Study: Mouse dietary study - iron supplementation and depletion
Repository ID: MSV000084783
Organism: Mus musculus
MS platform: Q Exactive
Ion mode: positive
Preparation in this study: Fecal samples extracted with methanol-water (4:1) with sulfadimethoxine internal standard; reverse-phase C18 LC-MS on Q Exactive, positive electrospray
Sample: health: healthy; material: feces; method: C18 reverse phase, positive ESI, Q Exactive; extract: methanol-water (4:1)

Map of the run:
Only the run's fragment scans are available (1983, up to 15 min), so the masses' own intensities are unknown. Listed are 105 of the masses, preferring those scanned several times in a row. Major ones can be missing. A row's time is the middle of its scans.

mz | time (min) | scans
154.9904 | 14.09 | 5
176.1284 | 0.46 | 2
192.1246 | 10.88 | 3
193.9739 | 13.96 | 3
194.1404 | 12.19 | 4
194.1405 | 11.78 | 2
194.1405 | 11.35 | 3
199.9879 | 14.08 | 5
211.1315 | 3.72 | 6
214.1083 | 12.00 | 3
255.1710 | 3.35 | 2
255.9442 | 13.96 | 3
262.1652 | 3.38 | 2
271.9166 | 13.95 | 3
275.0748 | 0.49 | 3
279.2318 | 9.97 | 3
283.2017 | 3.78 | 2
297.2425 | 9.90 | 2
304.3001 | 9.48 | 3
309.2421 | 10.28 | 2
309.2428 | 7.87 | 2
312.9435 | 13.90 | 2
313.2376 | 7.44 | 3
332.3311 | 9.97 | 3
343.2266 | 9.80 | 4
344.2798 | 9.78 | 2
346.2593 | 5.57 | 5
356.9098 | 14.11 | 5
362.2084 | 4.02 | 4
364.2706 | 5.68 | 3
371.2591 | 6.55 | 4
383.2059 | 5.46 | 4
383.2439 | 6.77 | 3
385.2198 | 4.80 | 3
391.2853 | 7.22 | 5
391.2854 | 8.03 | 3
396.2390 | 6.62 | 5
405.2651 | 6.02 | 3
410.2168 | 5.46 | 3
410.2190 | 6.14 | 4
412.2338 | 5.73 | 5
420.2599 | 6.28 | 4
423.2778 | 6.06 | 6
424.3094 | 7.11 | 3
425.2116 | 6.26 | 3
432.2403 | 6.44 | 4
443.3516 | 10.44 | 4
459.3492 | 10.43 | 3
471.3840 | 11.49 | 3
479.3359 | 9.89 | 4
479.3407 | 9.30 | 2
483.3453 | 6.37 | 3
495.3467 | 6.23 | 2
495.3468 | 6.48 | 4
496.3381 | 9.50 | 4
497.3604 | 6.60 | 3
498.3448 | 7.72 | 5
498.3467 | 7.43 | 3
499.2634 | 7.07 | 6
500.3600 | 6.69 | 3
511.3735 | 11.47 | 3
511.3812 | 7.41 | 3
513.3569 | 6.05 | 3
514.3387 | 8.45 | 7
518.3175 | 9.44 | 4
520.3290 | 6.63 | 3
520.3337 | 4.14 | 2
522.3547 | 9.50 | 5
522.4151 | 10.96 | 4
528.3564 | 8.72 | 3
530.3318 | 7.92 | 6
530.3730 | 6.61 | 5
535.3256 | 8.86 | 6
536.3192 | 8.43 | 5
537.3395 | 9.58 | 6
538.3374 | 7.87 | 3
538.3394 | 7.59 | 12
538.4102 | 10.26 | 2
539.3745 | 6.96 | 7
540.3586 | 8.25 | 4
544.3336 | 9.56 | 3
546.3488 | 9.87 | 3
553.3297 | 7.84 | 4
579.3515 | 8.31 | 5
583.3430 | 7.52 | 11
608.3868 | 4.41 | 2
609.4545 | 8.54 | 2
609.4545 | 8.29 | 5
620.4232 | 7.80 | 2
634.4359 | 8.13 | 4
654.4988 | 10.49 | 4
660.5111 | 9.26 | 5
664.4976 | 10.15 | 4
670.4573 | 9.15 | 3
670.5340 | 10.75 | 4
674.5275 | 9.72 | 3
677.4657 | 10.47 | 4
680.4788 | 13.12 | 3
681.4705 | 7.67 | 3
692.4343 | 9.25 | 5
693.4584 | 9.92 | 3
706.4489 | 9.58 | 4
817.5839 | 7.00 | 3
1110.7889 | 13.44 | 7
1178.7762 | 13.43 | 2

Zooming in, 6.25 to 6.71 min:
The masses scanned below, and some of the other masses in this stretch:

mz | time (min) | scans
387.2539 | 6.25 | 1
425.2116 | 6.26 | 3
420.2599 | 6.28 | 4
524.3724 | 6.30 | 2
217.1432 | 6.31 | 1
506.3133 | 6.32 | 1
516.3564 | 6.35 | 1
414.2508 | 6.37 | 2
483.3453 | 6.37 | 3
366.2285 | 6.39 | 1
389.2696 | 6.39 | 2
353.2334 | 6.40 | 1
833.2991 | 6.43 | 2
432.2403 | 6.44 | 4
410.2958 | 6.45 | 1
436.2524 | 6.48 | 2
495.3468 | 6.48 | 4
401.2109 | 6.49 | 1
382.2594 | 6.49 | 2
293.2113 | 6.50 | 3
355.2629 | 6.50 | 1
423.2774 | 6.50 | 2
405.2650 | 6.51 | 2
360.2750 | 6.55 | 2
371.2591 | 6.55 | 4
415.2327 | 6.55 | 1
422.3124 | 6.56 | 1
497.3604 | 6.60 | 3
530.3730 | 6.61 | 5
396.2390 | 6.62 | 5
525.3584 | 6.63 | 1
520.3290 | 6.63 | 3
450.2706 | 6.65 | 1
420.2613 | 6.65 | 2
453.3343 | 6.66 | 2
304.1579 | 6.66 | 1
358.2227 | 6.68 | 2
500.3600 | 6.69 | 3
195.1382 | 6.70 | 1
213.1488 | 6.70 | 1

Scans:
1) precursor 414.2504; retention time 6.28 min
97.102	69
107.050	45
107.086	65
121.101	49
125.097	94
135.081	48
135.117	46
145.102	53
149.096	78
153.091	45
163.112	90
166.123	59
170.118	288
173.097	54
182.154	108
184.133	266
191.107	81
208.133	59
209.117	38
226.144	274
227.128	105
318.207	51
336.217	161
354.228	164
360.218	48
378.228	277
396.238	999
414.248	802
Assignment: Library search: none. Ranked ion formulas (unconfirmed): C21H36NO7+ 0.89. Top candidate: [M+H]+ of C21H35NO7. If C21H36NO7+: fragment formulas: 396.238 C21H34NO6+, 378.228 C21H32NO5+, 360.218 C21H30NO4+, 354.228 C19H32NO5+, 336.217 C19H30NO4+, 318.207 C19H28NO3+, 227.128 C12H19O4+, 226.144 C12H20NO3+, 208.133 C12H18NO2+, 191.107 C12H15O2+, 184.133 C10H18NO2+, 182.154 C11H20NO+, 173.097 C12H13O+, 170.118 C9H16NO2+, 166.123 C10H16NO+, 163.112 C11H15O+, 153.091 C9H13O2+, 149.096 C10H13O+, 145.102 C11H13+, 135.117 C10H15+, 135.081 C9H11O+, 125.097 C8H13O+, 121.101 C9H13+, 107.086 C8H11+, 107.050 C7H7O+, 97.102 C7H13+.

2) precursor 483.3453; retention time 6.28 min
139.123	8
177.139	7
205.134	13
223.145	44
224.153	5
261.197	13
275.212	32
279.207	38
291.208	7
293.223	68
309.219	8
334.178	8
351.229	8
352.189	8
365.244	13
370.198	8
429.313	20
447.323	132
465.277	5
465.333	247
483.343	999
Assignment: Best ion formula, uncertain: C26H47N2O6+.
Fragment ions: 205.134 C12H17N2O+; 223.145 C12H19N2O2+; 261.197 C16H25N2O+; 275.212 C17H27N2O+; 279.207 C16H27N2O2+; 293.223 C17H29N2O2+; 365.244 C20H33N2O4+; 429.313 C26H41N2O3+; 447.323 C26H43N2O4+; 465.333 C26H45N2O5+; 483.343 C26H47N2O6+ precursor

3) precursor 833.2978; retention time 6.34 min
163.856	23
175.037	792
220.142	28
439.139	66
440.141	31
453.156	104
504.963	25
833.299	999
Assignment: Ion C42H50NaO16+, likely [M+Na]+ of C42H50O16; structure open.
Possible structures for C42H50O16 [M+Na]+ (probability): COc1cc(C(O)C(CO)Oc2c(OC)cc(C3OCC4C(c5cc(OC)c(OC(CO)C(O)c6ccc(O)c(OC)c6)c(OC)c5)OCC34)cc2OC)ccc1O: 0.22; COc1cc(C(O)C(CO)Oc2ccc(C(O)C(CO)Oc3c(OC)cc(C4OCC5C(c6cc(OC)c(O)c(OC)c6)OCC45)cc3OC)cc2OC)ccc1O: 0.06; COc1cc(C(O)C(CO)Oc2c(OC)cc(C(O)C(CO)Oc3c(OC)cc(C4Oc5c(OC)cc(C=CCO)cc5C4CO)cc3OC)cc2OC)ccc1O: 0.05; COc1cc(C(O)C(CO)Oc2c(OC)cc(C3OCC4C(c5cc(OC)c(OC(CO)C(O)c6cccc(O)c6OC)c(OC)c5)OCC34)cc2OC)ccc1O: 0.04; other: 0.63
Fragment ions: 175.037 C8H8NaO3+; 833.299 C42H50NaO16+ precursor

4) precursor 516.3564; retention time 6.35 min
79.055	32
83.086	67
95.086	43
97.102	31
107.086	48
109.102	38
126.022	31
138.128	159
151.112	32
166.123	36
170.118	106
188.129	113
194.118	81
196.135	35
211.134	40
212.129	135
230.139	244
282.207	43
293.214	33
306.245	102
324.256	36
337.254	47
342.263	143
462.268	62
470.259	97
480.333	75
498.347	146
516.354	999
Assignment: Best ion formula, uncertain: C27H50NO8+. A better scan would help confirm this.
Fragment ions: 79.055 C6H7+; 83.086 C6H11+; 95.086 C7H11+; 97.102 C7H13+; 107.086 C8H11+; 109.102 C8H13+; 138.128 C9H16N+; 151.112 C10H15O+; 166.123 C10H16NO+; 170.118 C9H16NO2+; 188.129 C9H18NO3+; 194.118 C11H16NO2+; 196.135 C11H18NO2+; 211.134 C12H19O3+; 212.129 C11H18NO3+; 230.139 C11H20NO4+; 282.207 C16H28NO3+; 293.214 C18H29O3+; 306.245 C19H32NO2+; 324.256 C19H34NO3+; 337.254 C24H33O+; 480.333 C27H46NO6+; 498.347 C27H48NO7+; 516.354 C27H50NO8+ precursor

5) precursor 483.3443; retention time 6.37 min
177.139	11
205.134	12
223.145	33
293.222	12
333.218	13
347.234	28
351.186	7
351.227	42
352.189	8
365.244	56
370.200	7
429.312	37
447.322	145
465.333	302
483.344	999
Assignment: Best ion formula, uncertain: C26H47N2O6+.
Fragment ions: 223.145 C12H19N2O2+; 293.222 C17H29N2O2+; 365.244 C20H33N2O4+; 429.312 C26H41N2O3+; 447.322 C26H43N2O4+; 465.333 C26H45N2O5+; 483.344 C26H47N2O6+ precursor

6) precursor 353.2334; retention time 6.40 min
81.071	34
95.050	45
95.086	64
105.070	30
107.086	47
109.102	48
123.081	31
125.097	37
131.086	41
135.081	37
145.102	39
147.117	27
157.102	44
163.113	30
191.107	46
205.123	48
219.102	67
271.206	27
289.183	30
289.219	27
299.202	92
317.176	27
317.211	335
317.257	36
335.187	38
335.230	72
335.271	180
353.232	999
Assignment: Ion C20H33O5+, likely [M+H]+ of C20H32O5; structure open.
Possible structures for C20H32O5 [M+H]+ (probability): 15-keto Prostaglandin E1, CCCCCC(=O)C=CC1C(O)CC(=O)C1CCCCCCC(=O)O: 0.44; other: 0.56
Fragment ions: 81.071 C6H9+; 95.050 C6H7O+; 95.086 C7H11+; 105.070 C8H9+; 107.086 C8H11+; 109.102 C8H13+; 123.081 C8H11O+; 125.097 C8H13O+; 131.086 C10H11+; 135.081 C9H11O+; 145.102 C11H13+; 147.117 C11H15+; 157.102 C12H13+; 163.113 C11H15O+; 191.107 C12H15O2+; 205.123 C13H17O2+; 271.206 C19H27O+; 289.219 C19H29O2+; 299.202 C20H27O2+; 317.211 C20H29O3+; 353.232 C20H33O5+ precursor

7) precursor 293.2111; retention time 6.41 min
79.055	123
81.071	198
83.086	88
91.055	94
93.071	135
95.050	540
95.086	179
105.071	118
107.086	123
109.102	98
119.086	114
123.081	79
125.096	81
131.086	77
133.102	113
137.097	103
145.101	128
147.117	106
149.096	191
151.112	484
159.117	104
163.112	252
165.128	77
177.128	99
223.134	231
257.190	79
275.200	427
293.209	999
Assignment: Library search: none. No confident formula. Precursor loses 2 H2O to 257.190. Low-mass fragments fit 159.117 C12H15+, 147.117 C11H15+, 133.102 C10H13+, 131.086 C10H11+, 119.086 C9H11+, 109.102 C8H13+, 107.086 C8H11+, 105.071 C8H9+, 95.086 C7H11+, 95.050 C6H7O+, 93.071 C7H9+, 91.055 C7H7+, 83.086 C6H11+, 81.071 C6H9+, 79.055 C6H7+.

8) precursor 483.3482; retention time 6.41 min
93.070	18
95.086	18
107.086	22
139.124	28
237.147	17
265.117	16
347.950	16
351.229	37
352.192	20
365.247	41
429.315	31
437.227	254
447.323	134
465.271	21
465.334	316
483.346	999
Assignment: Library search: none. No confident formula. Low-mass fragments fit 139.124 C8H15N2+, 107.086 C8H11+, 95.086 C7H11+, 93.070 C7H9+.

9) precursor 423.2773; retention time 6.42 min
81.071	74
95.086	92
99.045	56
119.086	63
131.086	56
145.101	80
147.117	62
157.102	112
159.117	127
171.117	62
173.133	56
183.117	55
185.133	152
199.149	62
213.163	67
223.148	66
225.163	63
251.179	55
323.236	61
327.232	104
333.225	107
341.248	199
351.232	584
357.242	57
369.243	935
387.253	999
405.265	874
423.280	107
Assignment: Ion C24H39O6+, likely [M+H]+ of C24H38O6; structure open.
Possible structures for C24H38O6 [M+H]+ (probability): CC(CCC(=O)O)C1CCC2C3C(O)CC4CC(O)CCC4(C)C3C(=O)C(O)C12C: 0.17; CC(CCC(=O)O)C1CCC2C3C(=O)C(O)C4CC(O)CCC4(C)C3CC(O)C12C: 0.13; other: 0.70
Fragment ions: 81.071 C6H9+; 95.086 C7H11+; 99.045 C5H7O2+; 119.086 C9H11+; 131.086 C10H11+; 145.101 C11H13+; 147.117 C11H15+; 157.102 C12H13+; 159.117 C12H15+; 171.117 C13H15+; 173.133 C13H17+; 183.117 C14H15+; 185.133 C14H17+; 199.149 C15H19+; 223.148 C17H19+; 225.163 C17H21+; 327.232 C22H31O2+; 341.248 C23H33O2+; 351.232 C24H31O2+; 357.242 C23H33O3+; 369.243 C24H33O3+; 387.253 C24H35O4+; 405.265 C24H37O5+; 423.280 C24H39O6+ precursor

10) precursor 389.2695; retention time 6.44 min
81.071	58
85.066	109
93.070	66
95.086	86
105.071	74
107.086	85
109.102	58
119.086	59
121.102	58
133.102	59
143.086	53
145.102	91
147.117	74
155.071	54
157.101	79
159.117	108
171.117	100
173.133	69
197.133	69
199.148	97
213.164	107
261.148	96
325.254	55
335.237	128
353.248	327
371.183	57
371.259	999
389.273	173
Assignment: Ion C24H37O4+, likely [M+H-2H2O]+ of C24H40O6; structure open. Class: Steroids and steroid derivatives. A better scan would help confirm this.
Possible structures (probability): 3beta,7alpha,12alpha-Trihydroxychol-5-en-24-oic Acid, CC(CCC(=O)O)C1CCC2C3C(O)C=C4CC(O)CCC4(C)C3CC(O)C12C as [M+H-H2O]+: 0.09; CC(CCC(=O)O)C1CCC2C3C(O)C(O)C4CC(O)CCC4(C)C3CC(O)C12C as [M+H-2H2O]+: 0.04; CC(CCC(=O)O)C1CCC2C3C(=O)C(O)C4CC(O)CCC4(C)C3CCC12C as [M+H-H2O]+: 0.03; other: 0.84
Fragment ions: 81.071 C6H9+; 85.066 C5H9O+; 93.070 C7H9+; 95.086 C7H11+; 105.071 C8H9+; 107.086 C8H11+; 109.102 C8H13+; 119.086 C9H11+; 121.102 C9H13+; 133.102 C10H13+; 143.086 C11H11+; 145.102 C11H13+; 147.117 C11H15+; 155.071 C8H11O3+; 157.101 C12H13+; 159.117 C12H15+; 171.117 C13H15+; 173.133 C13H17+; 197.133 C15H17+; 199.148 C15H19+; 213.164 C16H21+; 261.148 C16H21O3+; 325.254 C23H33O+; 335.237 C24H31O+; 353.248 C24H33O2+; 371.259 C24H35O3+; 389.273 C24H37O4+ precursor

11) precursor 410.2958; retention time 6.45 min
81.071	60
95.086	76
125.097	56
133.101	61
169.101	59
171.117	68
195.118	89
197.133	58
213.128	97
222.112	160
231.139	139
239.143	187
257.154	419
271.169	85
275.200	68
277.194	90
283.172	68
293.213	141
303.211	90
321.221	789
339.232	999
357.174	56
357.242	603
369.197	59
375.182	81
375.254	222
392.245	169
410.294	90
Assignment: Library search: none. No confident formula. Low-mass fragments fit 171.117 C13H15+, 169.101 C13H13+, 133.101 C10H13+, 95.086 C7H11+, 81.071 C6H9+.

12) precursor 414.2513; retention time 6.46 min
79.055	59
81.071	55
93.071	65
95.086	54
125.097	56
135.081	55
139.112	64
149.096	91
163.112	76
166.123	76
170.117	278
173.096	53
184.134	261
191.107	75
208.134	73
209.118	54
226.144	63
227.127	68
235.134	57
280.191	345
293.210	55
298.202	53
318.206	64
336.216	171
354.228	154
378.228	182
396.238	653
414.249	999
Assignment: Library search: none. Ranked ion formulas (unconfirmed): C21H36NO7+ 0.64. Top candidate: [M+H]+ of C21H35NO7. If C21H36NO7+: fragments: 396.238 C21H34NO6+, 378.228 C21H32NO5+, 354.228 C19H32NO5+, 318.206 C19H28NO3+, 298.202 C16H28NO4+, 280.191 C16H26NO3+, 235.134 C14H19O3+, 226.144 C12H20NO3+, 209.118 C12H17O3+, 208.134 C12H18NO2+, 191.107 C12H15O2+, 184.134 C10H18NO2+, 173.096 C12H13O+, 170.117 C9H16NO2+, 166.123 C10H16NO+, 163.112 C11H15O+, 149.096 C10H13O+, 139.112 C9H15O+, 135.081 C9H11O+, 125.097 C8H13O+, 95.086 C7H11+, 93.071 C7H9+, 81.071 C6H9+, 79.055 C6H7+.

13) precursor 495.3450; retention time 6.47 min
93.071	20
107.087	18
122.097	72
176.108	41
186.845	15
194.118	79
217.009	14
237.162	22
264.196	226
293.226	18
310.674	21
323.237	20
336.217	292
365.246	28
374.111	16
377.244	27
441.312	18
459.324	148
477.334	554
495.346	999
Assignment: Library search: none. Ranked ion formulas (unconfirmed): C27H47N2O6+ 0.49. Precursor loses 2 H2O to 459.324. Low-mass fragments fit 122.097 C8H12N+.

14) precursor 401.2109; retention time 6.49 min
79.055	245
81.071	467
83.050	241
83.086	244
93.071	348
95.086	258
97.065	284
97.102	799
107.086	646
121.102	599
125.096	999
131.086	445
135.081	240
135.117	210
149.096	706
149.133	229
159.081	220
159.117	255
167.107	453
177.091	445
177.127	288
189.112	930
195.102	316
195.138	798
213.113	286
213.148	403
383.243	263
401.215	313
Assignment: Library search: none. Ranked ion formulas (unconfirmed): C19H33N2O5S+ 0.24. Low-mass fragments fit 159.117 C12H15+, 149.133 C11H17+, 135.117 C10H15+, 131.086 C10H11+, 121.102 C9H13+, 107.086 C8H11+, 97.102 C7H13+, 97.065 C6H9O+, 95.086 C7H11+, 93.071 C7H9+, 83.086 C6H11+, 83.050 C5H7O+, 81.071 C6H9+, 79.055 C6H7+.

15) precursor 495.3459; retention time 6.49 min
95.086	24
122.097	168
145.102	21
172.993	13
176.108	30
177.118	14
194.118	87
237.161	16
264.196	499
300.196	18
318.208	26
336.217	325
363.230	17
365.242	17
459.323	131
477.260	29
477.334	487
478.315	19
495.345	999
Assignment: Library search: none. Ranked ion formulas (unconfirmed): C27H47N2O6+ 0.30. Low-mass fragments fit 122.097 C8H12N+.

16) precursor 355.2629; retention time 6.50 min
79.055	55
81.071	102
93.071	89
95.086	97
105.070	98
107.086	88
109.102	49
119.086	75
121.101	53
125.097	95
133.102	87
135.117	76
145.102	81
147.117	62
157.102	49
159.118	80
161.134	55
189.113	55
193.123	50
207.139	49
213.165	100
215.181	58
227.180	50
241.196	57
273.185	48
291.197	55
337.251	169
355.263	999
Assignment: Ion C24H35O2+, likely [M+H-2H2O]+ of C24H38O4; structure open.
Possible structures for C24H38O4 [M+H-2H2O]+ (probability): 12alpha-hydroxy-3-oxo-5beta-cholan-24-oate, CC(CCC(=O)O)C1CCC2C3CCC4CC(=O)CCC4(C)C3CC(O)C12C: 0.07; 7alpha-hydroxy-3-oxo-5beta-cholan-24-oate, CC(CCC(=O)O)C1CCC2C3C(O)CC4CC(=O)CCC4(C)C3CCC12C: 0.04; other: 0.89
Fragment ions: 79.055 C6H7+; 81.071 C6H9+; 93.071 C7H9+; 95.086 C7H11+; 105.070 C8H9+; 107.086 C8H11+; 109.102 C8H13+; 119.086 C9H11+; 121.101 C9H13+; 125.097 C8H13O+; 133.102 C10H13+; 135.117 C10H15+; 145.102 C11H13+; 147.117 C11H15+; 157.102 C12H13+; 159.118 C12H15+; 161.134 C12H17+; 193.123 C12H17O2+; 207.139 C13H19O2+; 213.165 C16H21+; 215.181 C16H23+; 227.180 C17H23+; 241.196 C18H25+; 273.185 C18H25O2+; 355.263 C24H35O2+ precursor

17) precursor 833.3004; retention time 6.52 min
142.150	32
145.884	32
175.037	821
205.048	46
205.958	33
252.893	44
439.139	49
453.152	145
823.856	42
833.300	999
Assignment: Ion C42H50NaO16+, likely [M+Na]+ of C42H50O16; structure open.
Possible structures for C42H50O16 [M+Na]+ (probability): COc1cc(C(O)C(CO)Oc2c(OC)cc(C3OCC4C(c5cc(OC)c(OC(CO)C(O)c6ccc(O)c(OC)c6)c(OC)c5)OCC34)cc2OC)ccc1O: 0.22; COc1cc(C(O)C(CO)Oc2ccc(C(O)C(CO)Oc3c(OC)cc(C4OCC5C(c6cc(OC)c(O)c(OC)c6)OCC45)cc3OC)cc2OC)ccc1O: 0.06; COc1cc(C(O)C(CO)Oc2c(OC)cc(C(O)C(CO)Oc3c(OC)cc(C4Oc5c(OC)cc(C=CCO)cc5C4CO)cc3OC)cc2OC)ccc1O: 0.05; COc1cc(C(O)C(CO)Oc2c(OC)cc(C3OCC4C(c5cc(OC)c(OC(CO)C(O)c6cccc(O)c6OC)c(OC)c5)OCC34)cc2OC)ccc1O: 0.04; other: 0.63
Fragment ions: 175.037 C8H8NaO3+; 205.048 C9H10NaO4+; 833.300 C42H50NaO16+ precursor

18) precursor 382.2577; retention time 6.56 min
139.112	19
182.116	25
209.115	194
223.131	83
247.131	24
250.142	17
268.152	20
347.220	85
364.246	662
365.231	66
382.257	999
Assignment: Best ion formula, uncertain: C19H37NNaO5+.
Fragment ions: 209.115 C10H18NaO3+; 223.131 C11H20NaO3+; 364.246 C19H35NNaO4+; 365.231 C19H34NaO5+; 382.257 C19H37NNaO5+ precursor

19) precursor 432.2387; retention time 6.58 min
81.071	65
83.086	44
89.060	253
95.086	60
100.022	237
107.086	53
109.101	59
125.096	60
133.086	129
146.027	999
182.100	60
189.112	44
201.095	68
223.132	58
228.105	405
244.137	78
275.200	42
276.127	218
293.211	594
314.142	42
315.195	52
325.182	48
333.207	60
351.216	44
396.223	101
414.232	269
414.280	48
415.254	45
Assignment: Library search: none. No confident formula. Low-mass fragments fit 109.101 C8H13+, 107.086 C8H11+, 95.086 C7H11+, 89.060 C4H9O2+, 81.071 C6H9+.

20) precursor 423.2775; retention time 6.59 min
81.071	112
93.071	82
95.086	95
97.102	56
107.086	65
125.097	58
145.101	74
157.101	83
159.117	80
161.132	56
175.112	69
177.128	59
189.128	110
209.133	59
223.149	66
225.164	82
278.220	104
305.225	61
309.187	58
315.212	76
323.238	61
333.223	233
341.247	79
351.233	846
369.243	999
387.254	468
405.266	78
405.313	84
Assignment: Ion C24H39O6+, likely [M+H]+ of C24H38O6; structure open. A better scan would help confirm this.
Possible structures for C24H38O6 [M+H]+ (probability): CC(CCC(=O)O)C1CCC2C3C(O)CC4CC(O)CCC4(C)C3C(=O)C(O)C12C: 0.12; CC(CCC(=O)O)C1CCC2C3C(=O)C(O)C4CC(O)CCC4(C)C3CC(O)C12C: 0.05; other: 0.83
Fragment ions: 81.071 C6H9+; 93.071 C7H9+; 95.086 C7H11+; 97.102 C7H13+; 107.086 C8H11+; 125.097 C8H13O+; 145.101 C11H13+; 157.101 C12H13+; 159.117 C12H15+; 161.132 C12H17+; 175.112 C12H15O+; 177.128 C12H17O+; 189.128 C13H17O+; 209.133 C16H17+; 223.149 C17H19+; 225.164 C17H21+; 309.187 C21H25O2+; 323.238 C23H31O+; 333.223 C24H29O+; 341.247 C23H33O2+; 351.233 C24H31O2+; 369.243 C24H33O3+; 387.254 C24H35O4+; 405.266 C24H37O5+

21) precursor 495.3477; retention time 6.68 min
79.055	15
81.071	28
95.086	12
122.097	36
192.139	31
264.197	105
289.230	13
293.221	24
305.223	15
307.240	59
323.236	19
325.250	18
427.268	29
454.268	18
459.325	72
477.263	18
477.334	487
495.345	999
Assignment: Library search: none. No confident formula. Low-mass fragments fit 122.097 C8H12N+, 81.071 C6H9+.

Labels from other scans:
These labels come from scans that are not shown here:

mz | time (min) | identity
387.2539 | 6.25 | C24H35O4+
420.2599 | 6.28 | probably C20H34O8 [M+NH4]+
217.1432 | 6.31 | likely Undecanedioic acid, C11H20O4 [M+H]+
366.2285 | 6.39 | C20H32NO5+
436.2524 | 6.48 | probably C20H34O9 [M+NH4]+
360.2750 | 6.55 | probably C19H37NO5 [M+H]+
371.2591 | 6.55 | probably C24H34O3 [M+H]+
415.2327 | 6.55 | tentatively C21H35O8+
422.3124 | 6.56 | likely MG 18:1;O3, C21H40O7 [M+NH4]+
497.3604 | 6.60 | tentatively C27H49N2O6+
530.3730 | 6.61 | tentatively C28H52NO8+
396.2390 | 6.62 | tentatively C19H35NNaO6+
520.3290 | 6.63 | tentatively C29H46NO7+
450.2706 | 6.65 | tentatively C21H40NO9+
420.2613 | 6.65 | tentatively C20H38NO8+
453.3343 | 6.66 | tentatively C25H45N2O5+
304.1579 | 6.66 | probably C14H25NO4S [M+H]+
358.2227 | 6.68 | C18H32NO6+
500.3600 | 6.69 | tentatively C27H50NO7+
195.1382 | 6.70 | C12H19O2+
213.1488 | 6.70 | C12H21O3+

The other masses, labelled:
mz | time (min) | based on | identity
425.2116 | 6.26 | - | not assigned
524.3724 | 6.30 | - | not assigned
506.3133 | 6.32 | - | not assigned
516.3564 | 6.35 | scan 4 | tentatively C27H50NO8+
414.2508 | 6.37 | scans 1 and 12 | not assigned
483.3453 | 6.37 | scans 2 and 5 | tentatively C26H47N2O6+
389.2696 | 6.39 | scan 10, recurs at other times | probably C24H40O6 [M+H-2H2O]+ (perhaps background, or a peak's tail)
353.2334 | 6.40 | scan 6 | probably C20H32O5 [M+H]+
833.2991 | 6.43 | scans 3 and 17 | probably C42H50O16 [M+Na]+
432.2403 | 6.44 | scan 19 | not assigned
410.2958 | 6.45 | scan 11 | not assigned
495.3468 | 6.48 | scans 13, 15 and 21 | not assigned
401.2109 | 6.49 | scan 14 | not assigned
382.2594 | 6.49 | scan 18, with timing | probably [M+Na]+ of the molecule that gives 360.2750 (C19H37NO5)
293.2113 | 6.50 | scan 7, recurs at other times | not assigned (perhaps background, or a peak's tail)
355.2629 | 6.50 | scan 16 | probably C24H38O4 [M+H-2H2O]+
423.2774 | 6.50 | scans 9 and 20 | probably C24H38O6 [M+H]+
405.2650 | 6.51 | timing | probably [M+H-H2O]+ of the molecule that gives 423.2774 (C24H38O6)
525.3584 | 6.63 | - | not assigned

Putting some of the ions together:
- At 6.50 min, 2 masses probably come from one molecule, C24H38O6: 423.2774 [M+H]+ and 405.2650 [M+H-H2O]+.
- At 6.55 min, 2 masses probably come from one molecule, C19H37NO5: 360.2750 [M+H]+ and 382.2594 [M+Na]+.